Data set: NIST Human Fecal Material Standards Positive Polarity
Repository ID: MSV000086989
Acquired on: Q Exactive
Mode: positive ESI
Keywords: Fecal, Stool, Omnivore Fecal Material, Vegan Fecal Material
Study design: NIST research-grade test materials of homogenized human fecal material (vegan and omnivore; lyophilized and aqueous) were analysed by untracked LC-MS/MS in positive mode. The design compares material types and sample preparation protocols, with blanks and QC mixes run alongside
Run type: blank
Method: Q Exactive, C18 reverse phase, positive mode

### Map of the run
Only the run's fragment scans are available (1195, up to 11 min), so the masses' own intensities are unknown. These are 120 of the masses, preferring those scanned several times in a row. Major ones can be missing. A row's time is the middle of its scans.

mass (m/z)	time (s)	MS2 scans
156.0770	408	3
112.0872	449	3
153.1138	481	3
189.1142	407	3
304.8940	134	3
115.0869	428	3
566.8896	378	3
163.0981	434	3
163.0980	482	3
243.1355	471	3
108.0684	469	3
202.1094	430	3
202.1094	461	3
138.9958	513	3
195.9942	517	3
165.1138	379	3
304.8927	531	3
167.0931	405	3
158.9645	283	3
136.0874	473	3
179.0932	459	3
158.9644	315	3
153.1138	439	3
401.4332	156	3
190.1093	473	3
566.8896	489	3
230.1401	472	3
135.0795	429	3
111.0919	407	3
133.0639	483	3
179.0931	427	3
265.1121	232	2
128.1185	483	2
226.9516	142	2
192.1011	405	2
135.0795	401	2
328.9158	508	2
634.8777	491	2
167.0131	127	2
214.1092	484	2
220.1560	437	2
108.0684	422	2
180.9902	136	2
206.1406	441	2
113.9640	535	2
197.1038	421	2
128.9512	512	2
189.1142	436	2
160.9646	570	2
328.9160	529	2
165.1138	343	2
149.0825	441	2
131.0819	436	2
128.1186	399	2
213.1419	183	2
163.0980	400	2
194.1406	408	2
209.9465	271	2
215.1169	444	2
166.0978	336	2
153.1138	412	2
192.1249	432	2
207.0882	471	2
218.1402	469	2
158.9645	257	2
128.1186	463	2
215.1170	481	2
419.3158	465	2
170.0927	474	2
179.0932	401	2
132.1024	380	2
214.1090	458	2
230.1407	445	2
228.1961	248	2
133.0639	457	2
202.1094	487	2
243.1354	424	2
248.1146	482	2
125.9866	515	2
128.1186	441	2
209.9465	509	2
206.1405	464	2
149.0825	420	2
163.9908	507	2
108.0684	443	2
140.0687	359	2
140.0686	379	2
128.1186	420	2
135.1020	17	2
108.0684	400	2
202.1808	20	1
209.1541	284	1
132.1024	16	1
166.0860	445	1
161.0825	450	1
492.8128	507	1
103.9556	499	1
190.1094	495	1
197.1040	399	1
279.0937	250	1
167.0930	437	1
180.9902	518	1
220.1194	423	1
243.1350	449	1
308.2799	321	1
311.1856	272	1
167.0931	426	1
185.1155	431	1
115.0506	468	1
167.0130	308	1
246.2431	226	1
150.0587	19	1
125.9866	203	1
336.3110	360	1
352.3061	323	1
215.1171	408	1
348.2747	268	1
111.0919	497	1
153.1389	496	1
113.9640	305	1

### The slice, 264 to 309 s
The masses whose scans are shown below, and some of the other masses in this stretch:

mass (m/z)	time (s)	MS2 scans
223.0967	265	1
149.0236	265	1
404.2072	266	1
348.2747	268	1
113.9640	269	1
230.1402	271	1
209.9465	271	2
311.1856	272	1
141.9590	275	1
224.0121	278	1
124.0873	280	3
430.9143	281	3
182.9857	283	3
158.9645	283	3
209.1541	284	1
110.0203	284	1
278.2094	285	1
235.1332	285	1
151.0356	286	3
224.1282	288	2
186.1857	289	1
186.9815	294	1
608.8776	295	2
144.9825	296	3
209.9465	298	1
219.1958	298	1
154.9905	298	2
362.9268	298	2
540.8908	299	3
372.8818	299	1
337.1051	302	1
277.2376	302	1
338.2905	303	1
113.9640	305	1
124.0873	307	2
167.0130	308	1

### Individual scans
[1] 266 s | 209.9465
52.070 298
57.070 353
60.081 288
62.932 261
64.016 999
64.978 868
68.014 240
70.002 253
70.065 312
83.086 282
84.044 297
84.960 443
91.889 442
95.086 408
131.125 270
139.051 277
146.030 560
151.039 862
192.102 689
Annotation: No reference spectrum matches. Formula: undetermined.

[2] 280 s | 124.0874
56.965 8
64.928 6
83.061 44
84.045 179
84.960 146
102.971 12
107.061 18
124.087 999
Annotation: Tentative composition C6H10N3+.

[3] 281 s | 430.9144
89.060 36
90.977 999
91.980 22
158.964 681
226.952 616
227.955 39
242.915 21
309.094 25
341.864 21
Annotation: Likely salt cluster ion. Estimated probability 0.84.

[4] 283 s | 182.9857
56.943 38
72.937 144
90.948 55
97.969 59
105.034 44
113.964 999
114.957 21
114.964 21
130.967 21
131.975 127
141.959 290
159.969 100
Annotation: Likely inorganic or metal-containing ion. Estimated probability 0.80.

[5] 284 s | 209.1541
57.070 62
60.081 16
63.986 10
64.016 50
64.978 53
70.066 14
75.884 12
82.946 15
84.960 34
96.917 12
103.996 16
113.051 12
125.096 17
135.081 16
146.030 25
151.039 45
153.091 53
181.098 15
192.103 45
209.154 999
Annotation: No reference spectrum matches. Formula: undetermined. Mass differences fit C4H8 to 153.091. Small ions: 60.081 C3H10N+, 57.070 C4H9+.

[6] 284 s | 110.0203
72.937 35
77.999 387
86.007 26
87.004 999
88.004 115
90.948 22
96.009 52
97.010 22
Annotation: Likely inorganic or metal-containing ion. A better scan would help confirm this. Estimated probability 0.89.

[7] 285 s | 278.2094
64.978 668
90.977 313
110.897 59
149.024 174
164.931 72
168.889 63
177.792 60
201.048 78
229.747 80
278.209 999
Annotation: The ion is C15H29NNaO2+. This ion alone may not settle the call.

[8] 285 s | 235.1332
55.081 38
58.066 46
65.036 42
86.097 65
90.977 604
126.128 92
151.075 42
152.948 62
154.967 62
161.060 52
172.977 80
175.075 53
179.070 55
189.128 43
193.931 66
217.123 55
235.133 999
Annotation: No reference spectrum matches. Formula: undetermined. Small ions: 126.128 C8H16N+, 86.097 C5H12N+, 58.066 C3H8N+.

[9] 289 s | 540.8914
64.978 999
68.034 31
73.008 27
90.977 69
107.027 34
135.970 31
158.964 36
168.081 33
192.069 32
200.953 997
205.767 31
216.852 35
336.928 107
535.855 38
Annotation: Likely inorganic or metal-containing ion. Estimated probability 0.80.

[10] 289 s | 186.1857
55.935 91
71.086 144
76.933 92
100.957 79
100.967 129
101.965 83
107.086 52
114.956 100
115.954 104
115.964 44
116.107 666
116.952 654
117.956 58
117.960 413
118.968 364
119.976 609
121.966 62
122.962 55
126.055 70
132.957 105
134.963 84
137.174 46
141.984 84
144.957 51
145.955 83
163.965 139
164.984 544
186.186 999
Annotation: Likely inorganic or metal-containing ion. Estimated probability 0.80.

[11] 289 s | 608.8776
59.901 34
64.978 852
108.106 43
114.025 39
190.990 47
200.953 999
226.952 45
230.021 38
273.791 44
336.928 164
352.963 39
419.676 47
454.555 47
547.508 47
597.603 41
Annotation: Likely inorganic or metal-containing ion. Estimated probability 0.80.

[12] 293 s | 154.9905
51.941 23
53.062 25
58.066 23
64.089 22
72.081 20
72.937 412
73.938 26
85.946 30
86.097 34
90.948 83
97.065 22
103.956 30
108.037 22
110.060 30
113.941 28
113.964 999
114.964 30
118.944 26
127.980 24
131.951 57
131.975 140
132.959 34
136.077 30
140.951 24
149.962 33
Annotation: Likely inorganic or metal-containing ion. Estimated probability 0.80.

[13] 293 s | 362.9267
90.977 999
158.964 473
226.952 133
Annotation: Likely salt cluster ion. Estimated probability 0.94.

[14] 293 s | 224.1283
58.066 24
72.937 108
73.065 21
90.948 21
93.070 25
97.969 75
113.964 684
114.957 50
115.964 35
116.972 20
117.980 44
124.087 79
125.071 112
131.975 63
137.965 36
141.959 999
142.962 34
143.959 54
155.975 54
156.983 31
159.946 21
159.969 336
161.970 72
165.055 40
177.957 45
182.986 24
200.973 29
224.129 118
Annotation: Tentative composition C12H18NO3+. This spectrum alone may not be enough to confirm it. Some main peaks are unassigned, so the spectrum may be mixed.

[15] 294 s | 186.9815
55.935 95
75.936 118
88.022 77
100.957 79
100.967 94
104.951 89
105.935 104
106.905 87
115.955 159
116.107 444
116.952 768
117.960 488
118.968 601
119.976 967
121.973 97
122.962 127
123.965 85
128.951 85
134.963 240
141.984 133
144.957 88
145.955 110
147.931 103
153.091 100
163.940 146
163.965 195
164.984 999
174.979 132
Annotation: Likely inorganic or metal-containing ion. Estimated probability 0.80.

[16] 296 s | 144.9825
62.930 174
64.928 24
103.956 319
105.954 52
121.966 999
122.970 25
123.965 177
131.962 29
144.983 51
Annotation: Likely inorganic or metal-containing ion. Estimated probability 0.80.

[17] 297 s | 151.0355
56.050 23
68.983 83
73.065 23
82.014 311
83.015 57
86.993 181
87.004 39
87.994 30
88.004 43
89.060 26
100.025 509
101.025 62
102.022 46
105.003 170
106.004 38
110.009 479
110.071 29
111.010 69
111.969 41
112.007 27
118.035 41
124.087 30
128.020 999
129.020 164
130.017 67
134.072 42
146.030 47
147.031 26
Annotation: Reads as magnesium adduct ion (MgC5H7N2O2+). Estimated probability 0.79.

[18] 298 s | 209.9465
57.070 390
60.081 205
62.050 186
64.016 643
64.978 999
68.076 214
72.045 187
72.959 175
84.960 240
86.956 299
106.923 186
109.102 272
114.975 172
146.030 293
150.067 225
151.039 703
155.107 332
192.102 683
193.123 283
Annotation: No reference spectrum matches. Formula: undetermined.

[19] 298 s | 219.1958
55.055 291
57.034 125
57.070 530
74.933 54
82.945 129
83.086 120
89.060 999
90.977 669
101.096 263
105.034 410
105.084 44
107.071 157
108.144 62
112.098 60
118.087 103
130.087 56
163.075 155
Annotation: Likely formula C12H26O3 ([M+H]+, ion C12H27O3+). Estimated probability 0.86. Likely class: Organooxygen compounds.
Peak assignments: 107.071: C4H11O3+ | 101.096: C6H13O+ | 83.086: C6H11+ | 57.070: C4H9+ | 57.034: C3H5O+ | 55.055: C4H7+
Ranked candidates for C12H26O3 [M+H]+: 1-[2-(2-butoxyethoxy)ethoxy]butane, CCCCOCCOCCOCCCC, p=52% | none of these, p=48%

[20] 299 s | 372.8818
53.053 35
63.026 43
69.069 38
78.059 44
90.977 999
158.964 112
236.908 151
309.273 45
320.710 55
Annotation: Likely inorganic or metal-containing ion. Estimated probability 0.80.

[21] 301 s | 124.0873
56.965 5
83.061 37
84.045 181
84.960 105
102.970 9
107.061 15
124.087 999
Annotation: Tentative composition C6H10N3+.

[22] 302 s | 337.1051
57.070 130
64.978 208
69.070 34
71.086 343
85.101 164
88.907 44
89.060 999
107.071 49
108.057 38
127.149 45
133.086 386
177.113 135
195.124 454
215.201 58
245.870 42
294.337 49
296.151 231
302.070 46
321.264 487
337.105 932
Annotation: Likely Diethylene glycol dibenzoate, O=C(OCCOCCOC(=O)c1ccccc1)c1ccccc1 (C18H18O5, [M+Na]+). Estimated probability 0.89. Likely class: Benzene and substituted derivatives. This ion alone may not settle the call.
Peak assignments: 337.105: C18H18NaO5+ precursor | 107.071: C4H11O3+ | 85.101: C6H13+ | 71.086: C5H11+ | 57.070: C4H9+

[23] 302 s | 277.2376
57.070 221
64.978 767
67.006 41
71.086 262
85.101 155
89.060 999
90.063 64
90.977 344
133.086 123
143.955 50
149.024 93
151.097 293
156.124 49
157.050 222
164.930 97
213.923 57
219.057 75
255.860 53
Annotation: Tentatively 2-[2-(2-nonoxyethoxy)ethoxy]ethanol, CCCCCCCCCOCCOCCOCCO (C15H32O4, [M+H]+). Estimated probability 0.64. Likely class: Organooxygen compounds.
Peak assignments: 151.097: C6H15O4+ | 85.101: C6H13+ | 71.086: C5H11+ | 57.070: C4H9+
Ranked candidates for C15H32O4 [M+H]+: 2-[2-(2-nonoxyethoxy)ethoxy]ethanol, CCCCCCCCCOCCOCCOCCO, p=64% | none of these, p=36%

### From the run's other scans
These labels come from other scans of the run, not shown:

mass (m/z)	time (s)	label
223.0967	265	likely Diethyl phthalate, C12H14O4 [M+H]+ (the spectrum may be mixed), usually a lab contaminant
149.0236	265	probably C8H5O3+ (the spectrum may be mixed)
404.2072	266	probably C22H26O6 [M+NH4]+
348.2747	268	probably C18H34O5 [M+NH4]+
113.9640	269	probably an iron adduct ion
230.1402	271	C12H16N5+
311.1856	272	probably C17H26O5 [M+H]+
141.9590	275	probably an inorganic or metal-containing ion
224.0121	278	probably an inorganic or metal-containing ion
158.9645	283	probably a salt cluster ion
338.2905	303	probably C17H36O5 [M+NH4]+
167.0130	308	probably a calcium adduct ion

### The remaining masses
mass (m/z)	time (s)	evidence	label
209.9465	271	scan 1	unlabelled
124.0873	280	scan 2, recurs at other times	tentatively C6H10N3+ (perhaps background, or a peak's tail)
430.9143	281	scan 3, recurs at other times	probably a salt cluster ion (perhaps background, or a peak's tail)
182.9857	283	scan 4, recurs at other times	probably an inorganic or metal-containing ion (perhaps background, or a peak's tail)
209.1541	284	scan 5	unlabelled
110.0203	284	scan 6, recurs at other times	probably an inorganic or metal-containing ion (perhaps background, or a peak's tail)
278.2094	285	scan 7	probably C15H29NNaO2+
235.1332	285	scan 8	unlabelled
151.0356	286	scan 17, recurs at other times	probably a magnesium adduct ion (perhaps background, or a peak's tail)
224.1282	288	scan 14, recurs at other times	tentatively C12H18NO3+ (the spectrum may be mixed) (perhaps background, or a peak's tail)
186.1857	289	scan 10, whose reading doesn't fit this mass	unlabelled
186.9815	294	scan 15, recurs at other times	probably an inorganic or metal-containing ion (perhaps background, or a peak's tail)
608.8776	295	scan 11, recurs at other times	probably an inorganic or metal-containing ion (perhaps background, or a peak's tail)
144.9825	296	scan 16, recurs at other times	probably an inorganic or metal-containing ion (perhaps background, or a peak's tail)
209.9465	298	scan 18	unlabelled
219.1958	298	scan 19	probably C12H26O3 [M+H]+
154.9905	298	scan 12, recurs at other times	probably an inorganic or metal-containing ion (perhaps background, or a peak's tail)
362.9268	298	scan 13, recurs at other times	probably a salt cluster ion (perhaps background, or a peak's tail)
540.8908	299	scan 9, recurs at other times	probably an inorganic or metal-containing ion (perhaps background, or a peak's tail)
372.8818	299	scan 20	probably an inorganic or metal-containing ion
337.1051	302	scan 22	likely Diethylene glycol dibenzoate, C18H18O5 [M+Na]+, usually a lab contaminant
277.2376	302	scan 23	tentatively 2-[2-(2-nonoxyethoxy)ethoxy]ethanol, C15H32O4 [M+H]+, usually a lab contaminant
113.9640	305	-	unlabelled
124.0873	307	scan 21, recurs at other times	tentatively C6H10N3+ (perhaps background, or a peak's tail)